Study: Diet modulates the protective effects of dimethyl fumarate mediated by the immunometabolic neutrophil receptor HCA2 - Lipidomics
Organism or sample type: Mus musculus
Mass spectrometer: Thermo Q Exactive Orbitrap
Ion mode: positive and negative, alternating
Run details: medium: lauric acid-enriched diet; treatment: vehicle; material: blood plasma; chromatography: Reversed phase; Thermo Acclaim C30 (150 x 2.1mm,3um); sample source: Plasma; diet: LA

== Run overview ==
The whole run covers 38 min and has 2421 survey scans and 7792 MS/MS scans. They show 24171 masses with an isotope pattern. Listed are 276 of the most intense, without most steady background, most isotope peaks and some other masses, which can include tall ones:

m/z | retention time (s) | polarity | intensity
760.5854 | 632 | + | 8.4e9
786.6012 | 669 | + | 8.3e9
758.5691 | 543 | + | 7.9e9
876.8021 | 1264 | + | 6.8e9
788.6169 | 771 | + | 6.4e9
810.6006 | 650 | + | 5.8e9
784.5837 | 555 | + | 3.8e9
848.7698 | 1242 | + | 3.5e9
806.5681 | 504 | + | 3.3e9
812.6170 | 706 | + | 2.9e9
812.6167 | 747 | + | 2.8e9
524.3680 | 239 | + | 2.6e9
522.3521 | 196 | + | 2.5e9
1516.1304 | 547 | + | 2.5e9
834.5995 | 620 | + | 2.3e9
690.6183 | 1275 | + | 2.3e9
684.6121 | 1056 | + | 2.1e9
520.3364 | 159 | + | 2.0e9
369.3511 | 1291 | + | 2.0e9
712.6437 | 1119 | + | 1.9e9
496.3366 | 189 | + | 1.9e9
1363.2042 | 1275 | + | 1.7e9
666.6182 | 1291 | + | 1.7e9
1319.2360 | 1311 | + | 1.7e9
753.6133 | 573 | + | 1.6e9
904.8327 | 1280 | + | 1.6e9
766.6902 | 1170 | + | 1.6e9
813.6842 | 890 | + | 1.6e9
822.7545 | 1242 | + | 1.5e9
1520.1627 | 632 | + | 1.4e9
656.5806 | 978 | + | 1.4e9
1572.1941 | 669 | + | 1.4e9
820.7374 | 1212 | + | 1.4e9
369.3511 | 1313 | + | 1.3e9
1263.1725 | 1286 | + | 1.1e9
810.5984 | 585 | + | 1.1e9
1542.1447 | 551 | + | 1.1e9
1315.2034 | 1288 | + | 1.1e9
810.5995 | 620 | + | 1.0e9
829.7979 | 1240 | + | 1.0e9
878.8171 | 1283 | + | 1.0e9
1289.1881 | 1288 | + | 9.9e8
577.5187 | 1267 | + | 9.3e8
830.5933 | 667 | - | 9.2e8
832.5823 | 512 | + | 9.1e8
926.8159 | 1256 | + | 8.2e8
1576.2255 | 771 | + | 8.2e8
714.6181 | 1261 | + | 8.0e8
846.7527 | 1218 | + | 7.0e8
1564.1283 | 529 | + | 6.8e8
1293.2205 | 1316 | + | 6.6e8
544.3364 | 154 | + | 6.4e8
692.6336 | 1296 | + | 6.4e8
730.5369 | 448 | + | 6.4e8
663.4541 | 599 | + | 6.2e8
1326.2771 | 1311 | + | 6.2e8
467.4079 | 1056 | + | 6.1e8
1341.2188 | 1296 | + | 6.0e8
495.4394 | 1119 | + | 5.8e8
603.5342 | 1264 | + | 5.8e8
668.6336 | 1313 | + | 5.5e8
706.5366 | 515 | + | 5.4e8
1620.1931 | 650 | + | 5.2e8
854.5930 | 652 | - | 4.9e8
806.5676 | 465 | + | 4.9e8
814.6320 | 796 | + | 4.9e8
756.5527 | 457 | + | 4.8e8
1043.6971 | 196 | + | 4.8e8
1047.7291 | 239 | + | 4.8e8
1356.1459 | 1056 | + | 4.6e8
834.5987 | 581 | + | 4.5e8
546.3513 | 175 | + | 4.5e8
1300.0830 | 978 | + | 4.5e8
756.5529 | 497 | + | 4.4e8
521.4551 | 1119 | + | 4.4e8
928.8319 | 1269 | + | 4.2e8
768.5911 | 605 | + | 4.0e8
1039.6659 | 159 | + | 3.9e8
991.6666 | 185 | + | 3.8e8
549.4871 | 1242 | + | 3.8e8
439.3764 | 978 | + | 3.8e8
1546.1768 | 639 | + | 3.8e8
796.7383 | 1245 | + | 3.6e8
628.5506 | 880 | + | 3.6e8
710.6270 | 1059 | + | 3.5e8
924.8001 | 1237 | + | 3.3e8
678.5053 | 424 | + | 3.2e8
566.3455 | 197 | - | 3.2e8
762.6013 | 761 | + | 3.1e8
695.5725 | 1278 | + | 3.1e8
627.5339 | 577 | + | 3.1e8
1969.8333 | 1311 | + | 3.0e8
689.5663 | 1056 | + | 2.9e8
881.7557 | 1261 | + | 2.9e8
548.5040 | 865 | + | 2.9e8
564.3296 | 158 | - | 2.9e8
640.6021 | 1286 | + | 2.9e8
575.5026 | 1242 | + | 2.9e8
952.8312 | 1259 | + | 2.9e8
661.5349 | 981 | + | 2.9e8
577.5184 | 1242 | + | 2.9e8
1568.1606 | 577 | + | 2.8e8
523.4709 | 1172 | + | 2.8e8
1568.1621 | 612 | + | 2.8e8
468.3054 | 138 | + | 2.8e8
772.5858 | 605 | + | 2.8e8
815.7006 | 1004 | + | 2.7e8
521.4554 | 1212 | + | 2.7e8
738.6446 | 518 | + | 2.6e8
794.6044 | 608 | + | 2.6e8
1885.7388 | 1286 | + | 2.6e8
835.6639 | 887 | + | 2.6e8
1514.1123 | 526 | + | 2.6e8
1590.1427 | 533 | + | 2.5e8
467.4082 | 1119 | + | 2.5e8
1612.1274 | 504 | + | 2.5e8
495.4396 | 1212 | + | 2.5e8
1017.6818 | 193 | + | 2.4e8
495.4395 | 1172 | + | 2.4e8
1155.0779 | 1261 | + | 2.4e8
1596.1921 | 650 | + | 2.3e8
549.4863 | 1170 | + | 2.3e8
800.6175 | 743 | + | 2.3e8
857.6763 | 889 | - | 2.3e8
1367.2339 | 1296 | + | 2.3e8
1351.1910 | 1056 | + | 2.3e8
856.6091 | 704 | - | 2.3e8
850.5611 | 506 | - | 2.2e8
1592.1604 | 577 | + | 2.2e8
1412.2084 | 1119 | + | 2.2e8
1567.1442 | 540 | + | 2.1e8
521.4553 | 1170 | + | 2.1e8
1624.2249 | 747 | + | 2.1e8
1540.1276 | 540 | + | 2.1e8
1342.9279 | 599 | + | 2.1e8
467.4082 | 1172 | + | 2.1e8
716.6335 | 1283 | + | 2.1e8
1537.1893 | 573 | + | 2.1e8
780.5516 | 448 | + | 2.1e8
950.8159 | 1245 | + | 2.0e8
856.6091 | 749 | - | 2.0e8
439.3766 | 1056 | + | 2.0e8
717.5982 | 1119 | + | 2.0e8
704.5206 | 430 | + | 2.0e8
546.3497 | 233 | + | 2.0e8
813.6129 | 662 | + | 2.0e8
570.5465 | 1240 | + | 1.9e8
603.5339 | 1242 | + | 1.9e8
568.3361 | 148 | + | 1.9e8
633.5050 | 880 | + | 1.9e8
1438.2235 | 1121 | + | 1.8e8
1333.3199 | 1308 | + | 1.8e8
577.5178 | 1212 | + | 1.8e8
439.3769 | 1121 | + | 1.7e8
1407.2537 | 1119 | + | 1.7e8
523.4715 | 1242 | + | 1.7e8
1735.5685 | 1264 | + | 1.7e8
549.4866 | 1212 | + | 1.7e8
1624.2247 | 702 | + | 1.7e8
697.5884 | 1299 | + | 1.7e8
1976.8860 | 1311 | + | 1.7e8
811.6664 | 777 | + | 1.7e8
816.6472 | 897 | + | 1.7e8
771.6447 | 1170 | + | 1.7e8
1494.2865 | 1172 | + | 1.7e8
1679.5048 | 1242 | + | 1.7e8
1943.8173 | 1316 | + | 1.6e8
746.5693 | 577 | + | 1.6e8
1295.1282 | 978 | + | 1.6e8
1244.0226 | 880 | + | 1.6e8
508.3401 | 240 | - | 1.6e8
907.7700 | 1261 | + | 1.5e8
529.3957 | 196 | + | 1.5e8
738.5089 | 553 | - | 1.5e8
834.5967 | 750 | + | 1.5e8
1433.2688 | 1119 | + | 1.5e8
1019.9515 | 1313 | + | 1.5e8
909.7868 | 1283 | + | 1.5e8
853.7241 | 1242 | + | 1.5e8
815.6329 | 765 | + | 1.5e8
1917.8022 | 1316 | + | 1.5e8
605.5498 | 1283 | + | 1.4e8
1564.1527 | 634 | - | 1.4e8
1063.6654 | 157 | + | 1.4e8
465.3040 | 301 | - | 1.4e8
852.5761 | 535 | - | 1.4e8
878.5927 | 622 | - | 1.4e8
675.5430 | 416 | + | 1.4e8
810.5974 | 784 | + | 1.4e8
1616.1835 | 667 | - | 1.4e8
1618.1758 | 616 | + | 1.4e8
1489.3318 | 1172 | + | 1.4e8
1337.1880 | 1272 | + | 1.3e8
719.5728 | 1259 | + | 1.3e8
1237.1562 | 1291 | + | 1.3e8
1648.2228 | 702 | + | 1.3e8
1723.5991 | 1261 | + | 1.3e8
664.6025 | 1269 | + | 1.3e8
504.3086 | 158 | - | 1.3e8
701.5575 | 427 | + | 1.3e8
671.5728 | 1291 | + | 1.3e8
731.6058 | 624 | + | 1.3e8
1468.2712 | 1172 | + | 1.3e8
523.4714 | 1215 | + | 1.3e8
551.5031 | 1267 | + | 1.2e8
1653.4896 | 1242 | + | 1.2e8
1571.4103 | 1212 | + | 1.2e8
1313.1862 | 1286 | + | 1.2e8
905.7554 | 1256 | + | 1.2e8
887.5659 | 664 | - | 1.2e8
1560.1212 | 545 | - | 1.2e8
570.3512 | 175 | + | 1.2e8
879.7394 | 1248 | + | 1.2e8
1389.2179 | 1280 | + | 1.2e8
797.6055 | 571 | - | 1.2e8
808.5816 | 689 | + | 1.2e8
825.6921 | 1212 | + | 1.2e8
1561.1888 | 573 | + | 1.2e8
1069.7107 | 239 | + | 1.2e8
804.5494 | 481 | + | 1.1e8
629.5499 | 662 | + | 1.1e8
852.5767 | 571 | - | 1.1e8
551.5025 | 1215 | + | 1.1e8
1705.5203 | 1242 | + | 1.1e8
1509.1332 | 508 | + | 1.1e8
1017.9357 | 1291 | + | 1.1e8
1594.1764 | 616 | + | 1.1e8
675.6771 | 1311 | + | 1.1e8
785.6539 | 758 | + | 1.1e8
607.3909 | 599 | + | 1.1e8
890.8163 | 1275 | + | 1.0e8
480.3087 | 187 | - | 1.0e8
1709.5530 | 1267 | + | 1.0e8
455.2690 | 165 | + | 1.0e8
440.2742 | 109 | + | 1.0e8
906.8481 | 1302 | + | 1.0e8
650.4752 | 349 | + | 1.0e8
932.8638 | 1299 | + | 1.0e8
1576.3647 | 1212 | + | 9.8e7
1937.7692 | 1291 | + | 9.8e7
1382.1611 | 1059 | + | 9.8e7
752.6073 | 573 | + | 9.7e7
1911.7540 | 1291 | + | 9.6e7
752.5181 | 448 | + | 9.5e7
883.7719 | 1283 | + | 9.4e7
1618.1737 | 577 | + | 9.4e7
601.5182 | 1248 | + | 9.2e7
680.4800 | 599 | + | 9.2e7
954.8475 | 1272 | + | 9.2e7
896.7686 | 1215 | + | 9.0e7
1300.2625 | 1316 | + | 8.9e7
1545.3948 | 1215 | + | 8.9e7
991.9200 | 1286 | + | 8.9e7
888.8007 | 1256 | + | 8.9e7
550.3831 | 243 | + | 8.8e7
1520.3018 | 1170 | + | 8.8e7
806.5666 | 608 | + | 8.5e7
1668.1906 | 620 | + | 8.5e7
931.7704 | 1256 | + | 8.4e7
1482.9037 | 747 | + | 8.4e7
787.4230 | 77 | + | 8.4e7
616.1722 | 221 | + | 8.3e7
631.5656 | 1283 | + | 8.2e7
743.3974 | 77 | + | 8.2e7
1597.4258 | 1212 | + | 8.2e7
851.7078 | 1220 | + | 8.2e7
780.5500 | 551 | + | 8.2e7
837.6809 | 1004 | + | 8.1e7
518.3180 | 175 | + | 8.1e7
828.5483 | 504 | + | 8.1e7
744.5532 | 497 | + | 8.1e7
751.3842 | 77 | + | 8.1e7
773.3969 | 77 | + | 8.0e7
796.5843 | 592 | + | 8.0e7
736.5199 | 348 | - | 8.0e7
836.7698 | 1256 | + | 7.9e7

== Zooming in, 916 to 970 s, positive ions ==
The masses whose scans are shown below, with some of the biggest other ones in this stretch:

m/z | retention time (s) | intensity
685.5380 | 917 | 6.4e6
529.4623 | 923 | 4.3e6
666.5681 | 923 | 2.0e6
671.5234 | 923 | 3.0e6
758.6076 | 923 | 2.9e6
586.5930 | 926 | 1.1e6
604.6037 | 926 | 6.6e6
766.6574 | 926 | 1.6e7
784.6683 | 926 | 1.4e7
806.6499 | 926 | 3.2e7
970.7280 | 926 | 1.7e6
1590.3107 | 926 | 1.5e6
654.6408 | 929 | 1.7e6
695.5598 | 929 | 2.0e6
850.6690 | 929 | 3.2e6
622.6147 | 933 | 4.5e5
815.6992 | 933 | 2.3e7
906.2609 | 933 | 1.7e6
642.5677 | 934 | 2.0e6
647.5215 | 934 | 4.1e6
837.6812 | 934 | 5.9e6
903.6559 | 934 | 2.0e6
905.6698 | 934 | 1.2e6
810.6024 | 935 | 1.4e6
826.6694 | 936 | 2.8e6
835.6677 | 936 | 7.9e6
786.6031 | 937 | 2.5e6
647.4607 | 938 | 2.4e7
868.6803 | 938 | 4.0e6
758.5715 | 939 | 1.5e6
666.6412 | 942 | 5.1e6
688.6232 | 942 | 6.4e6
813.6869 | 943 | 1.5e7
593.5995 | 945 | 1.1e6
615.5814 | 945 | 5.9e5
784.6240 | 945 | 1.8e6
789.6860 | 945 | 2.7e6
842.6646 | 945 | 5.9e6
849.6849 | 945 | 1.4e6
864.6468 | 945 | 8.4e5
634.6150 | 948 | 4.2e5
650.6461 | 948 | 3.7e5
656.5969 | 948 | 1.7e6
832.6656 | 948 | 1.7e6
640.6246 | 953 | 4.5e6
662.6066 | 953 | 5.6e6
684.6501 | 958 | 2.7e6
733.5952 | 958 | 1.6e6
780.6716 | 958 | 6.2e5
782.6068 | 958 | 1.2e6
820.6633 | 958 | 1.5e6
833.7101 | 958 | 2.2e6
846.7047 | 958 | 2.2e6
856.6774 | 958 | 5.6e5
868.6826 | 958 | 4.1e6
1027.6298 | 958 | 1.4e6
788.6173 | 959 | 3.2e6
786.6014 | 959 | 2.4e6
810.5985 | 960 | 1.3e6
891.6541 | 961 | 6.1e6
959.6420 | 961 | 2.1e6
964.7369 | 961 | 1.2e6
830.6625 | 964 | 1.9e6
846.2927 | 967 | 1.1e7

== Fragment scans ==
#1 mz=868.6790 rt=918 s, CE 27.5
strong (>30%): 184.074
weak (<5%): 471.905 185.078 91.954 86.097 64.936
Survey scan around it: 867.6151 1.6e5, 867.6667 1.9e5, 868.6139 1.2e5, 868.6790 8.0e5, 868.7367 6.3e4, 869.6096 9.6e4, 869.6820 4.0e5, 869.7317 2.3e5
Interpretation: Lipid: PC 42:3 (C50H94NO8P, [M+H]+). Only the total of carbons and double bonds is known.
Annotated peaks:
- 184.074 = C5H15NO4P+

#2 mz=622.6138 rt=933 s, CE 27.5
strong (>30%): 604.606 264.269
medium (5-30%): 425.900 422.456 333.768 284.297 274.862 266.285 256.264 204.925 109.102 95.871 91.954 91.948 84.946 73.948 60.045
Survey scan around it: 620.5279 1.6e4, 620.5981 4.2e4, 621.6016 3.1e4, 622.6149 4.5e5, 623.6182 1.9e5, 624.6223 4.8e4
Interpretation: C40H80NO3+; most likely C40H79NO3 as [M+H]+. No structure assigned. Estimated probability 0.94. Class: Sphingolipids.
Annotated peaks:
- 604.606 = C40H78NO2+ loss of H2O
- 284.297 = C18H38NO+
- 266.285 = C18H36N+
- 264.269 = C18H34N+
- 256.264 = C16H34NO+
- 109.102 = C8H13+
- 60.045 = C2H6NO+

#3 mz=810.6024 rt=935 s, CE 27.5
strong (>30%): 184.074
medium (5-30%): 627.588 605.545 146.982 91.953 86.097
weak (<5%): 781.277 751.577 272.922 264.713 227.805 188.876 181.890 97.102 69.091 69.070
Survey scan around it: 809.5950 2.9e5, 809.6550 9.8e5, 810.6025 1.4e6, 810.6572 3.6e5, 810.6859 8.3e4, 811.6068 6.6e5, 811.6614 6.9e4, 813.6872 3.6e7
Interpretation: The ion is C44H86NNaO8P+. Estimated probability 0.95.
Annotated peaks:
- 627.588 = C39H80O3P+ loss of C5H6NNaO5
- 146.982 = C2H5NaO4P+
- 86.097 = C5H12N+

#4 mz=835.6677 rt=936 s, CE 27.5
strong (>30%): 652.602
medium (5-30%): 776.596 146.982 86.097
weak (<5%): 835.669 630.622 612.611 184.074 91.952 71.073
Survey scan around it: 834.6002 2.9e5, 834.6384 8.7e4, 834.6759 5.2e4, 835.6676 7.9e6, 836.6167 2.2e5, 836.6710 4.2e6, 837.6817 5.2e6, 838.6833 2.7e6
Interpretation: Lipid SM 42:2;O2 (C47H93N2O6P, [M+Na]+); chains and positions are not fixed. Estimated probability 0.96.
Annotated peaks:
- 835.669 = precursor
- 776.596 = C44H84NNaO6P+ loss of C3H9N
- 146.982 = C2H5NaO4P+
- 86.097 = C5H12N+

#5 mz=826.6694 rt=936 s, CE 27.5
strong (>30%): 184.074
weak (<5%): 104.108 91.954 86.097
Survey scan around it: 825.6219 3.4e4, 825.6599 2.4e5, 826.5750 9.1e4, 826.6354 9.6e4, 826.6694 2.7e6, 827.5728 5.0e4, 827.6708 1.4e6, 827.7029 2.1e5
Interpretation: C48H93NO7P+; most likely C48H92NO7P as [M+H]+. No structure assigned. Estimated probability 0.87. Class: Glycerophospholipids.
Annotated peaks:
- 184.074 = C5H15NO4P+

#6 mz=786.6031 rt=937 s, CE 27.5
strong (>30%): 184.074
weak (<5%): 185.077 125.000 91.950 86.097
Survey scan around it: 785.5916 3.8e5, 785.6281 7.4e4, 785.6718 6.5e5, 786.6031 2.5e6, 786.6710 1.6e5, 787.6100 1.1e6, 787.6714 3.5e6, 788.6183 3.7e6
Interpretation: phosphatidylcholine; PC 36:2; C44H84NO8P; [M+H]+.
Annotated peaks:
- 184.074 = C5H15NO4P+

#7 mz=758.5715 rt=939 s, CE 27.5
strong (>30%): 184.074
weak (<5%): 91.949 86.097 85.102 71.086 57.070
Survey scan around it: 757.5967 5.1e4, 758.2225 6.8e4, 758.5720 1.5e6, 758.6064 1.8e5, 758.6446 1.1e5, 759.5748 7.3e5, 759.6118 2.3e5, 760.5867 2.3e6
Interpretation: Fragments are those of a phosphatidylcholine. Mass fits PC 34:2, C42H80NO8P, as [M+H]+.
Annotated peaks:
- 184.074 = C5H15NO4P+

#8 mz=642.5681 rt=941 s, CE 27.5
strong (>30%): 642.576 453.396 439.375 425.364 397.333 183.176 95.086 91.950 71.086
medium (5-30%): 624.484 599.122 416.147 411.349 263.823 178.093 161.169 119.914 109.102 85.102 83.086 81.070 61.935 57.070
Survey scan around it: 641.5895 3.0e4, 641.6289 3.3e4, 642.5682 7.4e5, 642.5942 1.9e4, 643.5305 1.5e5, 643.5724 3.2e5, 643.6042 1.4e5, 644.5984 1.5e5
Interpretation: Lipid: TG 35:0 (C38H72O6, [M+NH4]+).
Annotated peaks:
- 642.576 = precursor
- 453.396 = C28H53O4+ loss of C10H23NO2
- 425.364 = C26H49O4+
- 411.349 = C25H47O4+
- 397.333 = C24H45O4+
- 183.176 = C12H23O+
- 109.102 = C8H13+
- 95.086 = C7H11+
- 85.102 = C6H13+
- 83.086 = C6H11+
- 81.070 = C6H9+
- 71.086 = C5H11+
- 57.070 = C4H9+

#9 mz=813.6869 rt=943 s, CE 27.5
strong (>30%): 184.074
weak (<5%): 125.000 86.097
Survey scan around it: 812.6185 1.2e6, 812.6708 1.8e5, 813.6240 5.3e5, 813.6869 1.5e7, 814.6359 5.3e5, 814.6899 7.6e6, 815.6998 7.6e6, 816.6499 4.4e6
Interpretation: C47H94N2O6P+; most likely C47H93N2O6P as [M+H]+. No structure assigned. Estimated probability 0.99. Class: Sphingolipids.
Annotated peaks:
- 184.074 = C5H15NO4P+
- 86.097 = C5H12N+

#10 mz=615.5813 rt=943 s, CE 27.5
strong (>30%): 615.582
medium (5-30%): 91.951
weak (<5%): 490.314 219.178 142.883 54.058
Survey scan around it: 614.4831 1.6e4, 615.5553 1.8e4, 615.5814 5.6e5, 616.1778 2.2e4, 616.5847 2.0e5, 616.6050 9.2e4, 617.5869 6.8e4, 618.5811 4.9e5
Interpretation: Tentative composition C38H76N2NaO2+. Another ion of the same compound would help confirm this.

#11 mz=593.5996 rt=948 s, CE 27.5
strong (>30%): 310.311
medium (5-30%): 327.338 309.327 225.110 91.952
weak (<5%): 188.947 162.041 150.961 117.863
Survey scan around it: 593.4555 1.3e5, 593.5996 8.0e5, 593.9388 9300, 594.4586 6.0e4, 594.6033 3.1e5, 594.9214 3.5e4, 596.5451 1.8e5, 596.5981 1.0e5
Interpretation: [M+H]+ of C38H76N2O2; probably CCCCCCCCCCCCCCCCCC(=O)NCCNC(=O)CCCCCCCCCCCCCCCCC or a near isomer. Estimated probability 0.74. Class: Fatty Acyls.
Annotated peaks:
- 327.338 = C20H43N2O+
- 310.311 = C20H40NO+
- 309.327 = C20H41N2+

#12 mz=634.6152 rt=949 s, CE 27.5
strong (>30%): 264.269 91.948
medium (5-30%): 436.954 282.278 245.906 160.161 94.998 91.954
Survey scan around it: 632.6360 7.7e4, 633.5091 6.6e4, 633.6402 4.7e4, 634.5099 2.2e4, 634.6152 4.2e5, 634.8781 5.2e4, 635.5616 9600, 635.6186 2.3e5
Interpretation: [M+H]+ of Cer 18:1;O2/23:1, C41H79NO3 (rule-based lipid annotation).
Annotated peaks:
- 282.278 = C18H36NO+
- 264.269 = C18H34N+

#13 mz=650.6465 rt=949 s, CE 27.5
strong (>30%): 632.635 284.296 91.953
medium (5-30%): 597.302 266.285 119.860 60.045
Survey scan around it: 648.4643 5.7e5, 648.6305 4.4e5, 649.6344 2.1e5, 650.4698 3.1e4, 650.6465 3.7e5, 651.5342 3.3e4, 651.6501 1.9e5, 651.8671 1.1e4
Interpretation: C42H84NO3+; most likely C42H83NO3 as [M+H]+. No structure assigned. Estimated probability 0.94. Class: Sphingolipids.
Annotated peaks:
- 632.635 = C42H82NO2+ loss of H2O
- 284.296 = C18H38NO+
- 266.285 = C18H36N+
- 60.045 = C2H6NO+

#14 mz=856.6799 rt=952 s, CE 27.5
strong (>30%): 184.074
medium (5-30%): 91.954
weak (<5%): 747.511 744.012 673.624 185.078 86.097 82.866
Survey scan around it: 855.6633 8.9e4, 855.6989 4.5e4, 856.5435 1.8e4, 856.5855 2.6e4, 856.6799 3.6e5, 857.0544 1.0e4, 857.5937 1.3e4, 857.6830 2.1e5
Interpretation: The ion is C49H95NO8P+. Estimated probability 0.99. Class: Glycerophospholipids.
Annotated peaks:
- 184.074 = C5H15NO4P+
- 86.097 = C5H12N+

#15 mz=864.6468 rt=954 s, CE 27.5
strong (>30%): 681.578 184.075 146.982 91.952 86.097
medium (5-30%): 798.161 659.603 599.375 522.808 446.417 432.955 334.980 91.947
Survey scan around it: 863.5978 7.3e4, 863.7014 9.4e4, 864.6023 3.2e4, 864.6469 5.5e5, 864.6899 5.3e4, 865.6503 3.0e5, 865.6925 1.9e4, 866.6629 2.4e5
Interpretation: Probably PC 40:2, C48H92NO8P, as [M+Na]+. Another ion of the same compound would help confirm this. Estimated probability 0.90.
Annotated peaks:
- 146.982 = C2H5NaO4P+
- 86.097 = C5H12N+

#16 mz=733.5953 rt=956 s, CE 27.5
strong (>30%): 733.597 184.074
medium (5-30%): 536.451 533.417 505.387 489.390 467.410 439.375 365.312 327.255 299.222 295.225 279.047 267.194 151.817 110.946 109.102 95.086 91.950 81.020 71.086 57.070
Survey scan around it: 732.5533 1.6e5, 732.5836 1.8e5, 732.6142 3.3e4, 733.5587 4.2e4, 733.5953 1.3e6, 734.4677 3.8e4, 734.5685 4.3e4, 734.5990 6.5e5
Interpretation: Low-mass fragments fit 109.102 C8H13+, 95.086 C7H11+, 71.086 C5H11+, 57.070 C4H9+.

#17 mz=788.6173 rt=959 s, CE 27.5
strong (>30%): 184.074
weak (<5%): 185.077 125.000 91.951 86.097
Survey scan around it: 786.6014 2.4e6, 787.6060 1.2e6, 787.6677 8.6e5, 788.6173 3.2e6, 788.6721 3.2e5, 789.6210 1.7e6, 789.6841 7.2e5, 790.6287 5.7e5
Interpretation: Lipid: PC 36:1 (C44H86NO8P, [M+H]+).
Annotated peaks:
- 184.074 = C5H15NO4P+

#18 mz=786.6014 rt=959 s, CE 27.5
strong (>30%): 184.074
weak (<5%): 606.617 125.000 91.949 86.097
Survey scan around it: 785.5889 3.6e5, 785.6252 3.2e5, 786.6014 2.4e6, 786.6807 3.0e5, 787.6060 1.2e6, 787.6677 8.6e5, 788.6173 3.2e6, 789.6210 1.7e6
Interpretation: PC 36:2, C44H84NO8P, [M+H]+; phosphatidylcholine by its class-specific fragments. Sum composition; the individual chains are not resolved.
Annotated peaks:
- 184.074 = C5H15NO4P+

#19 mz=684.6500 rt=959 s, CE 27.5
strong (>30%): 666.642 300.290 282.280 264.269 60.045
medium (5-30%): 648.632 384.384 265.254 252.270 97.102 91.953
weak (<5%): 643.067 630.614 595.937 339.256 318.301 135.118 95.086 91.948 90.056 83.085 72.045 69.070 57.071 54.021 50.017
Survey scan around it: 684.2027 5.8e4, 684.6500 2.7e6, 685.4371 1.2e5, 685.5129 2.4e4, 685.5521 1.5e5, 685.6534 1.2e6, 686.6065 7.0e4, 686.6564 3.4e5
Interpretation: The ion is C42H86NO5+. Estimated probability 1.00. Class: Sphingolipids.
Annotated peaks:
- 666.642 = C42H84NO4+ loss of H2O
- 648.632 = C42H82NO3+ loss of 2 H2O
- 384.384 = C24H50NO2+
- 300.290 = C18H38NO2+
- 282.280 = C18H36NO+
- 265.254 = C18H33O+
- 264.269 = C18H34N+
- 252.270 = C17H34N+
- 97.102 = C7H13+
- 60.045 = C2H6NO+

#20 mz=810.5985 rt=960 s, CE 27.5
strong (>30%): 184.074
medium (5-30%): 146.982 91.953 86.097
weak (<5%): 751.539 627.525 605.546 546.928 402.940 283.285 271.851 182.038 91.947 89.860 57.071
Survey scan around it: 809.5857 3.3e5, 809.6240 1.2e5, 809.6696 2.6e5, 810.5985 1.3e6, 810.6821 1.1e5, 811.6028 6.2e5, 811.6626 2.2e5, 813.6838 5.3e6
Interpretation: Lipid PC 38:4 (C46H84NO8P, [M+H]+); chains and positions are not fixed. Estimated probability 0.95.
Annotated peaks:
- 184.074 = C5H15NO4P+
- 86.097 = C5H12N+

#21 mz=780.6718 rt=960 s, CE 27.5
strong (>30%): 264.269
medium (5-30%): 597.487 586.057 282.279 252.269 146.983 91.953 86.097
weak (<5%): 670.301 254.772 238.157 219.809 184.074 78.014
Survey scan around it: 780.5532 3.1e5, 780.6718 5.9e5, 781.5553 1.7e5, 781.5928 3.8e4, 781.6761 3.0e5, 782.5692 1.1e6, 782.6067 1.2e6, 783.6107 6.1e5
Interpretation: C47H90NO7+; most likely C47H91NO8 as [M+H-H2O]+. No structure assigned. Estimated probability 0.94.
Annotated peaks:
- 282.279 = C18H36NO+
- 264.269 = C18H34N+
- 252.269 = C17H34N+
- 86.097 = C5H12N+

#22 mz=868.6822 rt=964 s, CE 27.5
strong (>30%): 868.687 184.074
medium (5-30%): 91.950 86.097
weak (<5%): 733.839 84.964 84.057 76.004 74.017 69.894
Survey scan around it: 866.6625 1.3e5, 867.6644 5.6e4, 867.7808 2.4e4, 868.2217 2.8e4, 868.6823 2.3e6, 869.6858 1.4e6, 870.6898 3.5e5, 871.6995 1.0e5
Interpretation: PC 42:3, C50H94NO8P, [M+H]+; phosphatidylcholine by its class-specific fragments.
Annotated peaks:
- 868.687 = precursor
- 184.074 = C5H15NO4P+
- 86.097 = C5H12N+

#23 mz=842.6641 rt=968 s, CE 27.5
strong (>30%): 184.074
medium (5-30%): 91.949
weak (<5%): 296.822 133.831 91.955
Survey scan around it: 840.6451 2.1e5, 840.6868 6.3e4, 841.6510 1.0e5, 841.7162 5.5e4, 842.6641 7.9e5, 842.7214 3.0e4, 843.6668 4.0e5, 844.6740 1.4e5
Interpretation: This mass peaks at the same time as that of scan 15, and together they fit one molecule, C48H92NO8P, as [M+Na]+ there and [M+H]+ here. Lipid: PC 40:2 (C48H92NO8P, [M+H]+). Only the total of carbons and double bonds is known.
Annotated peaks:
- 184.074 = C5H15NO4P+

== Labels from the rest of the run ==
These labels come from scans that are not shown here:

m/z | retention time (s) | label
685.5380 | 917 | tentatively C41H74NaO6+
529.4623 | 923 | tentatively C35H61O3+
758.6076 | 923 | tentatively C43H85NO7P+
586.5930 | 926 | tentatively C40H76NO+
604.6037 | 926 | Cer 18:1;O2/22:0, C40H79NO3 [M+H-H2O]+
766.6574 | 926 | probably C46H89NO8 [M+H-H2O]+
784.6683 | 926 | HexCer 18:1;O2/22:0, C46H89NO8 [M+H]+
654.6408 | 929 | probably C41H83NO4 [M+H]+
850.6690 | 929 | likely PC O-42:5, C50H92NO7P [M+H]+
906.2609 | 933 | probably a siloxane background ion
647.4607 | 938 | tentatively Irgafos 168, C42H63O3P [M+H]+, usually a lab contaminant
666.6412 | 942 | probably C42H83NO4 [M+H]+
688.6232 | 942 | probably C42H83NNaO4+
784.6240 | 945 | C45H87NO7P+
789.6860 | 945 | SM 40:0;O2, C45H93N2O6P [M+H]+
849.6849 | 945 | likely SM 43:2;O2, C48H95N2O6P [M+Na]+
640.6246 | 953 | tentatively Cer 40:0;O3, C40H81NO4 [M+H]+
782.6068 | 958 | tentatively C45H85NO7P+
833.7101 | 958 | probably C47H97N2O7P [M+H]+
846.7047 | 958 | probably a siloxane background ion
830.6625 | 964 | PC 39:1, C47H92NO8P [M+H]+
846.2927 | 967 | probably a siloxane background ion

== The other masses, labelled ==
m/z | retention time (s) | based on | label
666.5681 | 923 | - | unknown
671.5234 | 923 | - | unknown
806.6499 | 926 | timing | probably [M+Na]+ of the molecule that gives 784.6683 (HexCer 18:1;O2/22:0)
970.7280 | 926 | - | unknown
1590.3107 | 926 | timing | probably [2M+Na]+ of the molecule that gives 784.6683 (HexCer 18:1;O2/22:0)
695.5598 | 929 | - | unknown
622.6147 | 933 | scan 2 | probably C40H79NO3 [M+H]+
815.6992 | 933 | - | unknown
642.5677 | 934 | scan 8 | TG 35:0, C38H72O6 [M+NH4]+
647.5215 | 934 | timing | probably [M+Na]+ of the molecule that gives 642.5677 (TG 35:0)
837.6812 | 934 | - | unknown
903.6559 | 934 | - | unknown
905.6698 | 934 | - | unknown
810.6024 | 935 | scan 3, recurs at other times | C44H86NNaO8P+ (perhaps background, or a peak's tail)
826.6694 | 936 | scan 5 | probably C48H92NO7P [M+H]+
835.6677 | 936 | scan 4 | SM 42:2;O2, C47H93N2O6P [M+Na]+
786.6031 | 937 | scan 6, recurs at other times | PC 36:2, C44H84NO8P [M+H]+ (perhaps background, or a peak's tail)
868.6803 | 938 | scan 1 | PC 42:3, C50H94NO8P [M+H]+
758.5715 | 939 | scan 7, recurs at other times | PC 34:2, C42H80NO8P [M+H]+ (perhaps background, or a peak's tail)
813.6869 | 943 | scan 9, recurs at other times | probably C47H93N2O6P [M+H]+ (perhaps background, or a peak's tail)
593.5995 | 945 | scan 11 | likely CCCCCCCCCCCCCCCCCC(=O)NCCNC(=O)CCCCCCCCCCCCCCCCC or an isomer, C38H76N2O2 [M+H]+, usually a lab contaminant
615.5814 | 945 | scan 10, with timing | probably [M+Na]+ of the molecule that gives 593.5995 (C38H76N2O2), usually a lab contaminant
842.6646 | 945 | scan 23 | PC 40:2, C48H92NO8P [M+H]+
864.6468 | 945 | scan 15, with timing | probably [M+Na]+ of the molecule that gives 842.6646 (PC 40:2)
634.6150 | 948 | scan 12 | Cer 18:1;O2/23:1, C41H79NO3 [M+H]+
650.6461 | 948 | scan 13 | probably C42H83NO3 [M+H]+
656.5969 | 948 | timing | probably [M+Na]+ of the molecule that gives 634.6150 (Cer 18:1;O2/23:1)
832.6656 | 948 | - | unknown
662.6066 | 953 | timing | probably [M+Na]+ of the molecule that gives 640.6246 (tentatively Cer 40:0;O3)
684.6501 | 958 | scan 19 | C42H86NO5+
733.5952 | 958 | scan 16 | unknown
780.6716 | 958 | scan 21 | probably C47H91NO8 [M+H-H2O]+
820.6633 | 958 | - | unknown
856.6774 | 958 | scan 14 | C49H95NO8P+
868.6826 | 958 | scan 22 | PC 42:3, C50H94NO8P [M+H]+
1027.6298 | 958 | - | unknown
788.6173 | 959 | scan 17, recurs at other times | PC 36:1, C44H86NO8P [M+H]+ (perhaps background, or a peak's tail)
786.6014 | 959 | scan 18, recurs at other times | PC 36:2, C44H84NO8P [M+H]+ (perhaps background, or a peak's tail)
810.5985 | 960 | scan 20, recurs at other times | PC 38:4, C46H84NO8P [M+H]+ (perhaps background, or a peak's tail)
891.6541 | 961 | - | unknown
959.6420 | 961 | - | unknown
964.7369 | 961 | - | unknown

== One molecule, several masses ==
- At 926 s, 3 masses probably come from one molecule, HexCer 18:1;O2/22:0 (C46H89NO8): 784.6683 [M+H]+, 806.6499 [M+Na]+ and 1590.3107 [2M+Na]+.
- At 934 s, 2 masses probably come from one molecule, TG 35:0 (C38H72O6): 642.5677 [M+NH4]+ and 647.5215 [M+Na]+.
- At 945 s, 2 masses probably come from one molecule, PC 40:2 (C48H92NO8P): 842.6646 [M+H]+ and 864.6468 [M+Na]+.
- At 945 s, 2 masses probably come from one molecule, likely CCCCCCCCCCCCCCCCCC(=O)NCCNC(=O)CCCCCCCCCCCCCCCCC or an isomer (C38H76N2O2), usually a lab contaminant: 593.5995 [M+H]+ and 615.5814 [M+Na]+.
- At 948 s, 2 masses probably come from one molecule, Cer 18:1;O2/23:1 (C41H79NO3): 634.6150 [M+H]+ and 656.5969 [M+Na]+.
- At 953 s, 2 masses probably come from one molecule, tentatively Cer 40:0;O3 (C40H81NO4): 640.6246 [M+H]+ and 662.6066 [M+Na]+.